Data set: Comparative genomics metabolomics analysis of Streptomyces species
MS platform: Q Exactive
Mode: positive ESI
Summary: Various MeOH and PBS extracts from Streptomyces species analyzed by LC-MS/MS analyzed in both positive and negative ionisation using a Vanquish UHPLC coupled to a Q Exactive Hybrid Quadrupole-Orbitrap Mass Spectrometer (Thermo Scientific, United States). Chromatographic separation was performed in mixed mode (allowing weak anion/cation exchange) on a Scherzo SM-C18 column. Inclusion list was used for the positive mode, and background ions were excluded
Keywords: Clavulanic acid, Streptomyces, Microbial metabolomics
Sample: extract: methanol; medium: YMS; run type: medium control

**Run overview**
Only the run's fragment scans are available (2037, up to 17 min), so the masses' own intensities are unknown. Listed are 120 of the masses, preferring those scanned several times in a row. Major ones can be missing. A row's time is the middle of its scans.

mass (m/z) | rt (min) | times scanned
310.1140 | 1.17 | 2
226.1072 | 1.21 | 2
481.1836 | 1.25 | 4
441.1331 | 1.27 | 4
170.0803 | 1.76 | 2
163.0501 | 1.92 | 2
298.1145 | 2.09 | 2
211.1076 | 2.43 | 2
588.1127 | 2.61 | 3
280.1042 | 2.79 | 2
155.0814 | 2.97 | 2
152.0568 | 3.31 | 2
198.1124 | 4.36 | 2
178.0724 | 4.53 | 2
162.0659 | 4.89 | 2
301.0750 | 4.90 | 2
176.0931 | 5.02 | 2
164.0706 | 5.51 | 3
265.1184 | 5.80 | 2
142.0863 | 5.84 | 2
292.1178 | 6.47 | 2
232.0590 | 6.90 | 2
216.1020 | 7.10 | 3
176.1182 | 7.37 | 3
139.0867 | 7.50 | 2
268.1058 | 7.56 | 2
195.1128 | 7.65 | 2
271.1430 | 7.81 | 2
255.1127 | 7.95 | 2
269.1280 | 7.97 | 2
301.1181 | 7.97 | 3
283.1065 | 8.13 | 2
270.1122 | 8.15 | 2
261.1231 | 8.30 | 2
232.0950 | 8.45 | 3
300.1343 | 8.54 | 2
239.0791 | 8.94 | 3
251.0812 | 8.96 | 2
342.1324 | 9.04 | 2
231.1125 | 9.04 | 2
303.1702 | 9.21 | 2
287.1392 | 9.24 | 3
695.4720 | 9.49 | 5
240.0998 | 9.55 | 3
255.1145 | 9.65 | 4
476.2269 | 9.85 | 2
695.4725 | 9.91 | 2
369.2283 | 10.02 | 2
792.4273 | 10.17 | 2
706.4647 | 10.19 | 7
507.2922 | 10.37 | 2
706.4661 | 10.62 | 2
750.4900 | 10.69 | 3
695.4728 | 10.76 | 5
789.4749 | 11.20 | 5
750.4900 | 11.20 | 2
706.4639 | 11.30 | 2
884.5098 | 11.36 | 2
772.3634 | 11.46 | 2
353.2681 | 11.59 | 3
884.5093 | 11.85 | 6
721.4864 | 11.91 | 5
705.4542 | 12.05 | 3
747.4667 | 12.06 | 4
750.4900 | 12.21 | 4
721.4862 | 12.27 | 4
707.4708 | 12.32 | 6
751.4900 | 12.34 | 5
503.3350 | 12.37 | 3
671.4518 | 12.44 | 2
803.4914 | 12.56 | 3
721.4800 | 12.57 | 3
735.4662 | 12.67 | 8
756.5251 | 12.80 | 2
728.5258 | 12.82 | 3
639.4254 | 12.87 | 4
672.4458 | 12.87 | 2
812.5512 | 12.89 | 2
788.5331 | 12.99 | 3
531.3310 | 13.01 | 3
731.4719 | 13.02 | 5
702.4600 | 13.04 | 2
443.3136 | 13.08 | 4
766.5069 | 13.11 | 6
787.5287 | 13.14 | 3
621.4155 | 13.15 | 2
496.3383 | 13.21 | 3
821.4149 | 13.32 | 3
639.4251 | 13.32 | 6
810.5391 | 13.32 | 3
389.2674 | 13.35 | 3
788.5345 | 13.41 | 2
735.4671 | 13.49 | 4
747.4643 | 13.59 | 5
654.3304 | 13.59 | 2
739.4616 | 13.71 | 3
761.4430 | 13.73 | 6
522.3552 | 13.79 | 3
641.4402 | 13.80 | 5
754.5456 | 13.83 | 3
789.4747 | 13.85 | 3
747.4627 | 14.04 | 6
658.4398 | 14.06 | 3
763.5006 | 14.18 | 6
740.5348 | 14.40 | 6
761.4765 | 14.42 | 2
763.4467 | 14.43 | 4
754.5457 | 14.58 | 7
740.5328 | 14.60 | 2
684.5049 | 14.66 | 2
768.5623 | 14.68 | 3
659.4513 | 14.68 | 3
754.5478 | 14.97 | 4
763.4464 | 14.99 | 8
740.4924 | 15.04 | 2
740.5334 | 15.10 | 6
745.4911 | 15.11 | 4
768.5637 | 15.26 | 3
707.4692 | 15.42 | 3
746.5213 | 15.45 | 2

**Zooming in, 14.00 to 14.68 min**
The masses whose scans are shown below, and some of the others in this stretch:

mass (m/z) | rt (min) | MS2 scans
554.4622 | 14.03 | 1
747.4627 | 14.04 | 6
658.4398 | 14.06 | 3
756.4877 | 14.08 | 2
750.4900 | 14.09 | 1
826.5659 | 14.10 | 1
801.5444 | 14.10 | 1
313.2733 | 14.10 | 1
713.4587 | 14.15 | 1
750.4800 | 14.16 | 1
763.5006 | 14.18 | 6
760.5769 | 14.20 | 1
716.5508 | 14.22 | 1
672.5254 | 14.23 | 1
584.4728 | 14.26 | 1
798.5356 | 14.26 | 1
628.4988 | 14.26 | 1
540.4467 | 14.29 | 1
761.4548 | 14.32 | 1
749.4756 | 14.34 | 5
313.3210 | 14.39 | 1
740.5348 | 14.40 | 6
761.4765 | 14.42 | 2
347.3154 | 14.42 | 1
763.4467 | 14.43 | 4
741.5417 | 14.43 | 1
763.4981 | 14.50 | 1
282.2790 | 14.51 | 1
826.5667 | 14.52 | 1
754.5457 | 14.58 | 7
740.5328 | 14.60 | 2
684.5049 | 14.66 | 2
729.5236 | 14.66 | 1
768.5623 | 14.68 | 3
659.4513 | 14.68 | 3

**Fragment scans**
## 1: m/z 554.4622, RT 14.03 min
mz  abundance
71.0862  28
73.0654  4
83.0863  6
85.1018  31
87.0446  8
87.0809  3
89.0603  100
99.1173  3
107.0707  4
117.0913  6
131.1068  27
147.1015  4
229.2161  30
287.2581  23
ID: Likely formula C29H60O8 ([M+NH4]+, ion C29H64NO8+).
Peaks: 287.2581 = C17H35O3+ | 229.2161 = C14H29O2+ | 147.1015 = C7H15O3+ | 131.1068 = C7H15O2+ | 117.0913 = C6H13O2+ | 107.0707 = C4H11O3+ | 87.0446 = C4H7O2+ | 85.1018 = C6H13+ | 83.0863 = C6H11+ | 73.0654 = C4H9O+ | 71.0862 = C5H11+

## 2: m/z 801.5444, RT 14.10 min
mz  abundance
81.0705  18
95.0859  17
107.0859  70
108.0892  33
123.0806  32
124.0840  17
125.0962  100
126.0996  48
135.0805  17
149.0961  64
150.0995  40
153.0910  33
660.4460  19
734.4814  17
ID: By mass alone: 149.0961 C10H13O+, 135.0805 C9H11O+, 125.0962 C8H13O+, 123.0806 C8H11O+, 107.0859 C8H11+, 95.0859 C7H11+, 81.0705 C6H9+.

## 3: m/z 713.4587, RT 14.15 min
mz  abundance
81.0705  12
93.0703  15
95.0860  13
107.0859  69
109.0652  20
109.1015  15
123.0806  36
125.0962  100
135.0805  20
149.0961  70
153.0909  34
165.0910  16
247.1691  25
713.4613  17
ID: By mass alone: 149.0961 C10H13O+, 135.0805 C9H11O+, 125.0962 C8H13O+, 123.0806 C8H11O+, 109.1015 C8H13+, 109.0652 C7H9O+, 107.0859 C8H11+, 95.0860 C7H11+, 93.0703 C7H9+, 81.0705 C6H9+. Candidate ion formulas, none certain: C37H65N2O11+, score 0.26; C35H70O12P+, score 0.23.

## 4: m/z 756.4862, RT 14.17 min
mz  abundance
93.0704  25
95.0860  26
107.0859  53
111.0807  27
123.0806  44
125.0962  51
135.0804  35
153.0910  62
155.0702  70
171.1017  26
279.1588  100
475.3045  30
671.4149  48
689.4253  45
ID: Likely formula C40H66O12 ([M+NH4]+, ion C40H70NO12+).
Peaks: 689.4253 = C39H61O10+ | 671.4149 = C39H59O9+ | 279.1588 = C16H23O4+ | 171.1017 = C9H15O3+ | 155.0702 = C8H11O3+ | 153.0910 = C9H13O2+ | 135.0804 = C9H11O+ | 125.0962 = C8H13O+ | 123.0806 = C8H11O+ | 111.0807 = C7H11O+ | 107.0859 = C8H11+ | 95.0860 = C7H11+ | 93.0704 = C7H9+

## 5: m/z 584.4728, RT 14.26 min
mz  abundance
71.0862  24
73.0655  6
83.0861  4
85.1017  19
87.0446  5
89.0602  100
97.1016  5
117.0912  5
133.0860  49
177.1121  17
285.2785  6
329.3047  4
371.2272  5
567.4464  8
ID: Level 3: related to the [M+NH4]+ ion of Polidocanol, CCCCCCCCCCCCOCCOCCOCCOCCOCCOCCOCCOCCOCCO, with -O (-15.9949 Da). Likely C30H62O9, observed as [M+NH4]+. Reads as one oxygen fewer (a deoxy form). The formula is firmer than the structure.
Peaks: 567.4464 = C30H63O9+ (loss of NH3) | 371.2272 = C16H35O9+ | 285.2785 = C18H37O2+ | 177.1121 = C8H17O4+ | 133.0860 = C6H13O3+ | 117.0912 = C6H13O2+ | 97.1016 = C7H13+ | 89.0602 = C4H9O2+ | 87.0446 = C4H7O2+ | 85.1017 = C6H13+ | 83.0861 = C6H11+ | 73.0655 = C4H9O+ | 71.0862 = C5H11+

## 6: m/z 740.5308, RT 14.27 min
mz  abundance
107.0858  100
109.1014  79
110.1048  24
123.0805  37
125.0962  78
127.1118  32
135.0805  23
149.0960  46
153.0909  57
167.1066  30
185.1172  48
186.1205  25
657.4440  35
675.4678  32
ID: Ion formula C41H74NO10+; adduct and structure open.
Peaks: 657.4440 = C35H63NO10+• | 185.1172 = C10H17O3+ | 167.1066 = C10H15O2+ | 153.0909 = C9H13O2+ | 149.0960 = C10H13O+ | 135.0805 = C9H11O+ | 127.1118 = C8H15O+ | 125.0962 = C8H13O+ | 123.0805 = C8H11O+ | 109.1014 = C8H13+ | 107.0858 = C8H11+

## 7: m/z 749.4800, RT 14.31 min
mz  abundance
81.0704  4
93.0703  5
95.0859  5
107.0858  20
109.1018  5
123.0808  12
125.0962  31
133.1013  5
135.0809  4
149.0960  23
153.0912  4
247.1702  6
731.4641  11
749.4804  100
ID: Ion formula C42H69O11+; adduct and structure open.
Peaks: 749.4804 = C42H69O11+ (precursor) | 247.1702 = C16H23O2+ | 153.0912 = C9H13O2+ | 149.0960 = C10H13O+ | 135.0809 = C9H11O+ | 133.1013 = C10H13+ | 125.0962 = C8H13O+ | 123.0808 = C8H11O+ | 109.1018 = C8H13+ | 107.0858 = C8H11+ | 95.0859 = C7H11+ | 93.0703 = C7H9+ | 81.0704 = C6H9+

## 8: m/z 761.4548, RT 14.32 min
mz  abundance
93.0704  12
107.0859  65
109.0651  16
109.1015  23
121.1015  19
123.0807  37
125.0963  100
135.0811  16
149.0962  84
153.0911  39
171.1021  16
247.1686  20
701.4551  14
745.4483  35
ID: By mass alone: 171.1021 C9H15O3+, 149.0962 C10H13O+, 135.0811 C9H11O+, 125.0963 C8H13O+, 123.0807 C8H11O+, 121.1015 C9H13+, 109.1015 C8H13+, 109.0651 C7H9O+, 107.0859 C8H11+, 93.0704 C7H9+.

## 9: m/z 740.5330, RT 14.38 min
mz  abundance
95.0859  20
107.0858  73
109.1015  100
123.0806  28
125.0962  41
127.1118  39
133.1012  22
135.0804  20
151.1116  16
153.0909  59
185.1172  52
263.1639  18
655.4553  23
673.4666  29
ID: Tentatively Nigericin, (28S)-, COC1CC(CC2CCC(C)C(C(C)C(C)=O)O2)OC2(OC(C)(C3CCC(C)(C4OC(C5OC(O)(CO)C(C)CC5C)CC4C)O3)CC2C)C1C or a related isomer (C41H70O10, [M+NH4]+).
Possible structures for C41H70O10 [M+NH4]+ (probability): Nigericin, (28S)-, COC1CC(CC2CCC(C)C(C(C)C(C)=O)O2)OC2(OC(C)(C3CCC(C)(C4OC(C5OC(O)(CO)C(C)CC5C)CC4C)O3)CC2C)C1C, p=0.10 | Grisorixin methyl ester, COC(=O)C(C)C1OC(CC2CC(OC)C(C)C3(O2)OC(C)(C2CCC(C)(C4OC(C5OC(C)(O)C(C)CC5C)CC4C)O2)CC3C)CCC1C, p=0.03 | other, p=0.87
Peaks: 673.4666 = C40H65O8+ | 263.1639 = C16H23O3+ | 185.1172 = C10H17O3+ | 153.0909 = C9H13O2+ | 151.1116 = C10H15O+ | 135.0804 = C9H11O+ | 133.1012 = C10H13+ | 127.1118 = C8H15O+ | 125.0962 = C8H13O+ | 123.0806 = C8H11O+ | 109.1015 = C8H13+ | 107.0858 = C8H11+ | 95.0859 = C7H11+

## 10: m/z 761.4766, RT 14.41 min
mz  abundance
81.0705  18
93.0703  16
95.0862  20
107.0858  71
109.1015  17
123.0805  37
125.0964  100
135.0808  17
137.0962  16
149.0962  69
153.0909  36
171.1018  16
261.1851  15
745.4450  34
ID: By mass alone: 171.1018 C9H15O3+, 149.0962 C10H13O+, 137.0962 C9H13O+, 135.0808 C9H11O+, 125.0964 C8H13O+, 123.0805 C8H11O+, 109.1015 C8H13+, 107.0858 C8H11+, 95.0862 C7H11+, 93.0703 C7H9+, 81.0705 C6H9+.

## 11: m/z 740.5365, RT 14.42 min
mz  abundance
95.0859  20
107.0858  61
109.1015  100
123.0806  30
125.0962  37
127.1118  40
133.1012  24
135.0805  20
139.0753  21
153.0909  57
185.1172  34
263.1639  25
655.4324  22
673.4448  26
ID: By mass alone: 135.0805 C9H11O+, 133.1012 C10H13+, 127.1118 C8H15O+, 125.0962 C8H13O+, 123.0806 C8H11O+, 109.1015 C8H13+, 107.0858 C8H11+, 95.0859 C7H11+. Candidate ion formulas, none certain: C47H70N3O4+, score 0.09.

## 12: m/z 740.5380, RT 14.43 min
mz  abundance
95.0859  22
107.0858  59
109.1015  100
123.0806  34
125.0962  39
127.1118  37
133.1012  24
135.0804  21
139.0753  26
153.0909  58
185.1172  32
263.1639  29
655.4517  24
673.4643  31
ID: By mass alone: 135.0804 C9H11O+, 133.1012 C10H13+, 127.1118 C8H15O+, 125.0962 C8H13O+, 123.0806 C8H11O+, 109.1015 C8H13+, 107.0858 C8H11+, 95.0859 C7H11+. Candidate ion formulas, none certain: C45H75NO5P+, score 0.11.

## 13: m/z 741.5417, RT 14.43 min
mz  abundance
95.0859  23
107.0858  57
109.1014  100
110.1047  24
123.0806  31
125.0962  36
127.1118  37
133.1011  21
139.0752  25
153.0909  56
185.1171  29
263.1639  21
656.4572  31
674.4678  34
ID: Candidate ion formulas, none certain: C42H78O8P+, score 0.61; C44H73N2O7+, score 0.13. If right, neutral C42H77O8P, [M+H]+. Under C42H78O8P+: assigned ions: 263.1639 C16H23O3+, 185.1171 C10H17O3+, 153.0909 C9H13O2+, 139.0752 C8H11O2+, 133.1011 C10H13+, 127.1118 C8H15O+, 125.0962 C8H13O+, 123.0806 C8H11O+, 109.1014 C8H13+, 107.0858 C8H11+, 95.0859 C7H11+.

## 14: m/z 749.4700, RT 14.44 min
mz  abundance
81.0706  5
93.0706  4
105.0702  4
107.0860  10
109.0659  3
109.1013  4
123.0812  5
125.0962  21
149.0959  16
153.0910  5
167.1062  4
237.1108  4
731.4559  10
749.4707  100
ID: By mass alone: 149.0959 C10H13O+, 125.0962 C8H13O+, 123.0812 C8H11O+, 109.1013 C8H13+, 107.0860 C8H11+, 105.0702 C8H9+.

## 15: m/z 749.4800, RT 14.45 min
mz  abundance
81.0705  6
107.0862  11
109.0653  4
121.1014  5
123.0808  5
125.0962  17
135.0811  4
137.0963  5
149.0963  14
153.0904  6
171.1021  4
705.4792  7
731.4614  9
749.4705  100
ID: By mass alone: 171.1021 C9H15O3+, 149.0963 C10H13O+, 137.0963 C9H13O+, 135.0811 C9H11O+, 125.0962 C8H13O+, 123.0808 C8H11O+, 121.1014 C9H13+, 109.0653 C7H9O+, 107.0862 C8H11+, 81.0705 C6H9+.

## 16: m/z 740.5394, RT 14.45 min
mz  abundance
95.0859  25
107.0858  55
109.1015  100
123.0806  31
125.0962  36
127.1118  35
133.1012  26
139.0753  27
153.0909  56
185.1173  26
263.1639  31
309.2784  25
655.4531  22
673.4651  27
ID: By mass alone: 133.1012 C10H13+, 127.1118 C8H15O+, 125.0962 C8H13O+, 123.0806 C8H11O+, 109.1015 C8H13+, 107.0858 C8H11+, 95.0859 C7H11+.

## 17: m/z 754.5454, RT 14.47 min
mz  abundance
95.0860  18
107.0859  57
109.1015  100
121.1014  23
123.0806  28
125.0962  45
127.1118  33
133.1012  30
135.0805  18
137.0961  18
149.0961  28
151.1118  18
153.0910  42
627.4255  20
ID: Ion formula probably C42H76NO10+.
Peaks: 153.0910 = C9H13O2+ | 151.1118 = C10H15O+ | 149.0961 = C10H13O+ | 137.0961 = C9H13O+ | 135.0805 = C9H11O+ | 133.1012 = C10H13+ | 127.1118 = C8H15O+ | 125.0962 = C8H13O+ | 123.0806 = C8H11O+ | 121.1014 = C9H13+ | 109.1015 = C8H13+ | 107.0859 = C8H11+ | 95.0860 = C7H11+

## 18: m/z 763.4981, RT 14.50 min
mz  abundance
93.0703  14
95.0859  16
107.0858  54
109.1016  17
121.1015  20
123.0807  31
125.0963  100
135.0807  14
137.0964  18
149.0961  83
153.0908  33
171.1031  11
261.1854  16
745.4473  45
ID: Ion formula probably C43H71O11+.
Peaks: 261.1854 = C17H25O2+ | 153.0908 = C9H13O2+ | 149.0961 = C10H13O+ | 137.0964 = C9H13O+ | 135.0807 = C9H11O+ | 125.0963 = C8H13O+ | 123.0807 = C8H11O+ | 121.1015 = C9H13+ | 109.1016 = C8H13+ | 107.0858 = C8H11+ | 95.0859 = C7H11+ | 93.0703 = C7H9+

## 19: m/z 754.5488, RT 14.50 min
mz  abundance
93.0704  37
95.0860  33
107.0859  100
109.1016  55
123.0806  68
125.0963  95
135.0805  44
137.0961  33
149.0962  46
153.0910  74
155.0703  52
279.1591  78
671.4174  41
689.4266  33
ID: Likely formula C42H72O10 ([M+NH4]+, ion C42H76NO10+).
Possible structures for C42H72O10 [M+NH4]+ (probability): CCC(C(=O)O)C1CCC(C)C(C(C)C(O)C(C)C(=O)C(CC)C2OC3(CCCC4(CCC(C)(C5CCC(O)(CC)C(C)O5)O4)O3)C(C)CC2C)O1, p=0.06 | CCC(C=O)C1CCC(C)C(C(C)C(O)C(C)C(=O)C(CC)C2OC3(CCC(O)C4(CCC(C)(C5CCC(O)(CC)C(C)O5)O4)O3)C(C)CC2C)O1, p=0.06 | other, p=0.88
Peaks: 279.1591 = C16H23O4+ | 155.0703 = C8H11O3+ | 153.0910 = C9H13O2+ | 149.0962 = C10H13O+ | 137.0961 = C9H13O+ | 135.0805 = C9H11O+ | 125.0963 = C8H13O+ | 123.0806 = C8H11O+ | 109.1016 = C8H13+ | 107.0859 = C8H11+ | 95.0860 = C7H11+ | 93.0704 = C7H9+

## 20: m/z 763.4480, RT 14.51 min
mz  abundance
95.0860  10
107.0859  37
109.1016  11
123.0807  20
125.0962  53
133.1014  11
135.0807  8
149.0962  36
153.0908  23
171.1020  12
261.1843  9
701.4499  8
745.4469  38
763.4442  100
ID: By mass alone: 171.1020 C9H15O3+, 149.0962 C10H13O+, 135.0807 C9H11O+, 133.1014 C10H13+, 125.0962 C8H13O+, 123.0807 C8H11O+, 109.1016 C8H13+, 107.0859 C8H11+, 95.0860 C7H11+.

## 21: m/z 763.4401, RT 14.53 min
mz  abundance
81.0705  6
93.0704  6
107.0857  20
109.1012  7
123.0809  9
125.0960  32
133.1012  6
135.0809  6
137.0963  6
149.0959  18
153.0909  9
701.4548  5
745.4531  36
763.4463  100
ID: By mass alone: 149.0959 C10H13O+, 137.0963 C9H13O+, 135.0809 C9H11O+, 133.1012 C10H13+, 125.0960 C8H13O+, 123.0809 C8H11O+, 109.1012 C8H13+, 107.0857 C8H11+, 93.0704 C7H9+, 81.0705 C6H9+.

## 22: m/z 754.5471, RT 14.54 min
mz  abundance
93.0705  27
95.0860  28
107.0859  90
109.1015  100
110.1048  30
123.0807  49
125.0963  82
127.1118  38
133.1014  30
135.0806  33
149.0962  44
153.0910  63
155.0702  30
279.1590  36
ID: Likely formula C42H72O10 ([M+NH4]+, ion C42H76NO10+).
Peaks: 279.1590 = C16H23O4+ | 155.0702 = C8H11O3+ | 153.0910 = C9H13O2+ | 149.0962 = C10H13O+ | 135.0806 = C9H11O+ | 133.1014 = C10H13+ | 127.1118 = C8H15O+ | 125.0963 = C8H13O+ | 123.0807 = C8H11O+ | 109.1015 = C8H13+ | 107.0859 = C8H11+ | 95.0860 = C7H11+ | 93.0705 = C7H9+

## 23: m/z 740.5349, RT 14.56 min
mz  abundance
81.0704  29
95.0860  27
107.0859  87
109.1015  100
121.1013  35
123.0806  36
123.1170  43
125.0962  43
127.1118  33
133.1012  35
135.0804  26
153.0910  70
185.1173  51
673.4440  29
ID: By mass alone: 135.0804 C9H11O+, 133.1012 C10H13+, 127.1118 C8H15O+, 125.0962 C8H13O+, 123.1170 C9H15+, 123.0806 C8H11O+, 121.1013 C9H13+, 109.1015 C8H13+, 107.0859 C8H11+, 95.0860 C7H11+, 81.0704 C6H9+.

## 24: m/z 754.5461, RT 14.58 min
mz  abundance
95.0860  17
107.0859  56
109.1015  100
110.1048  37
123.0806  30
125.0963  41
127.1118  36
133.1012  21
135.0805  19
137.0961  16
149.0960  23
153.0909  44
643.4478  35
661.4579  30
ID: Likely formula C42H72O10 ([M+NH4]+, ion C42H76NO10+).
Peaks: 153.0909 = C9H13O2+ | 149.0960 = C10H13O+ | 137.0961 = C9H13O+ | 135.0805 = C9H11O+ | 133.1012 = C10H13+ | 127.1118 = C8H15O+ | 125.0963 = C8H13O+ | 123.0806 = C8H11O+ | 109.1015 = C8H13+ | 107.0859 = C8H11+ | 95.0860 = C7H11+

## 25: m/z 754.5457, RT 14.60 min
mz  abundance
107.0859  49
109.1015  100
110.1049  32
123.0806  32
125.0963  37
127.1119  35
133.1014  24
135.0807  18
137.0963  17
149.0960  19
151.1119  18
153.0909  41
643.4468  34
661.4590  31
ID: Likely formula C42H72O10 ([M+NH4]+, ion C42H76NO10+).
Peaks: 153.0909 = C9H13O2+ | 151.1119 = C10H15O+ | 149.0960 = C10H13O+ | 137.0963 = C9H13O+ | 135.0807 = C9H11O+ | 133.1014 = C10H13+ | 127.1119 = C8H15O+ | 125.0963 = C8H13O+ | 123.0806 = C8H11O+ | 109.1015 = C8H13+ | 107.0859 = C8H11+

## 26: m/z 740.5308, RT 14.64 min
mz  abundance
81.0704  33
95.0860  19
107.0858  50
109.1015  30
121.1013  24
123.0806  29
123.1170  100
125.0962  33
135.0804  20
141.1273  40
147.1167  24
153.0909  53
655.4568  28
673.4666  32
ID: Tentatively Nigericin, (28S)-, COC1CC(CC2CCC(C)C(C(C)C(C)=O)O2)OC2(OC(C)(C3CCC(C)(C4OC(C5OC(O)(CO)C(C)CC5C)CC4C)O3)CC2C)C1C or a related isomer (C41H70O10, [M+NH4]+).
Peaks: 673.4666 = C40H65O8+ | 655.4568 = C40H63O7+ | 153.0909 = C9H13O2+ | 147.1167 = C11H15+ | 141.1273 = C9H17O+ | 135.0804 = C9H11O+ | 125.0962 = C8H13O+ | 123.1170 = C9H15+ | 123.0806 = C8H11O+ | 121.1013 = C9H13+ | 109.1015 = C8H13+ | 107.0858 = C8H11+ | 95.0860 = C7H11+ | 81.0704 = C6H9+

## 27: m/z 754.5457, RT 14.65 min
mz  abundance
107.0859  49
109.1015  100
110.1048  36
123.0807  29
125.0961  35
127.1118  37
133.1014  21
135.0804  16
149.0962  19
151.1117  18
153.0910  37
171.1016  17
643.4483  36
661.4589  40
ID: Likely formula C42H72O10 ([M+NH4]+, ion C42H76NO10+).
Peaks: 171.1016 = C9H15O3+ | 153.0910 = C9H13O2+ | 151.1117 = C10H15O+ | 149.0962 = C10H13O+ | 135.0804 = C9H11O+ | 133.1014 = C10H13+ | 127.1118 = C8H15O+ | 125.0961 = C8H13O+ | 123.0807 = C8H11O+ | 109.1015 = C8H13+ | 107.0859 = C8H11+

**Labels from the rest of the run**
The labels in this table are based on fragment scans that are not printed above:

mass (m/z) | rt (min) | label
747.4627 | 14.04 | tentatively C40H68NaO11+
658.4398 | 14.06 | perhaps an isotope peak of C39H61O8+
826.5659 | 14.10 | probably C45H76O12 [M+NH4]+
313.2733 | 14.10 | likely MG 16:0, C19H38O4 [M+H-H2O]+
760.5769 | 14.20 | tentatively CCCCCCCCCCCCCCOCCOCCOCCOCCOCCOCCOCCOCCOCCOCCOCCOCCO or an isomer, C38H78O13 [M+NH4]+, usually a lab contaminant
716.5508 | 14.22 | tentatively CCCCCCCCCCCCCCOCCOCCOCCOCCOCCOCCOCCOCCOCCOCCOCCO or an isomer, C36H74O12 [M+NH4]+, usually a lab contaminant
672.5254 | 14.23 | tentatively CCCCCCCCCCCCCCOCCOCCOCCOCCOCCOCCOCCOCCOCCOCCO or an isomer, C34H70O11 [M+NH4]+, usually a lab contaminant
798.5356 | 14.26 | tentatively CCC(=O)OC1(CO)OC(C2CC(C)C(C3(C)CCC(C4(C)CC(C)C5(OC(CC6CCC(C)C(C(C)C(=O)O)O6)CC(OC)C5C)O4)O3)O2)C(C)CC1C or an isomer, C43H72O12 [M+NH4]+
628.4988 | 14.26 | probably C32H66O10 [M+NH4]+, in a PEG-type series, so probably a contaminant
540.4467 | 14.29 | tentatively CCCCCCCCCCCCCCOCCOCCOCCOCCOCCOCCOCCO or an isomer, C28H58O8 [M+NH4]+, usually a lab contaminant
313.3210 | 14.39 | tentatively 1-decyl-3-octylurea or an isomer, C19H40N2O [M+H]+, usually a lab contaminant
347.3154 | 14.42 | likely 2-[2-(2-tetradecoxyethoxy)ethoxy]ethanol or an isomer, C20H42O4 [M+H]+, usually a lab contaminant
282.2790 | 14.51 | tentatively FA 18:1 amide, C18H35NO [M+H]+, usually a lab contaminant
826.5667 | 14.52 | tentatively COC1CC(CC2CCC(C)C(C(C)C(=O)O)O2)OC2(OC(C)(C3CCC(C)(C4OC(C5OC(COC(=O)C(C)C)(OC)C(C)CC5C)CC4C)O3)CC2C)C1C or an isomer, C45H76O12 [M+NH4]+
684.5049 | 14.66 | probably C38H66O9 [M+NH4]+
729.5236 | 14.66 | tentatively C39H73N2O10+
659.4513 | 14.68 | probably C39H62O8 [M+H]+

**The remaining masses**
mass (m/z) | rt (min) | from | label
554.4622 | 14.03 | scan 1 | probably C29H60O8 [M+NH4]+
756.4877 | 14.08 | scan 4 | probably C40H66O12 [M+NH4]+
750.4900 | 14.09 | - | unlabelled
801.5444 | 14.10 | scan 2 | unlabelled
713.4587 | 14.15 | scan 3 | unlabelled
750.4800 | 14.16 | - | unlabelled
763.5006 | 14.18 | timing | probably [M+H-H2O]+ of the molecule that gives 798.5356 (C43H72O12)
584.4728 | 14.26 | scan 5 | probably C30H62O9 [M+NH4]+, in a PEG-type series, so probably a contaminant
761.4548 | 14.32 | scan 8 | unlabelled
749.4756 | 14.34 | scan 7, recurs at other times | C42H69O11+ (perhaps background, or a peak's tail)
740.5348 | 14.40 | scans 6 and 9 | tentatively Nigericin, (28S)- or an isomer, C41H70O10 [M+NH4]+
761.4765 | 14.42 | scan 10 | unlabelled
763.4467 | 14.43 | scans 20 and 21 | unlabelled
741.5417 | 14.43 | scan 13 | unlabelled
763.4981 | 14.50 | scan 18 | tentatively C43H71O11+
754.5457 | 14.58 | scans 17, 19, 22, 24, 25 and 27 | probably C42H72O10 [M+NH4]+
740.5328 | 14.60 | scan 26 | tentatively Nigericin, (28S)- or an isomer, C41H70O10 [M+NH4]+
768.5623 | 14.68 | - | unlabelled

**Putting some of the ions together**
- At 14.26 min, 2 masses probably come from one molecule, tentatively CCC(=O)OC1(CO)OC(C2CC(C)C(C3(C)CCC(C4(C)CC(C)C5(OC(CC6CCC(C)C(C(C)C(=O)O)O6)CC(OC)C5C)O4)O3)O2)C(C)CC1C or an isomer (C43H72O12): 798.5356 [M+NH4]+ and 763.5006 [M+H-H2O]+.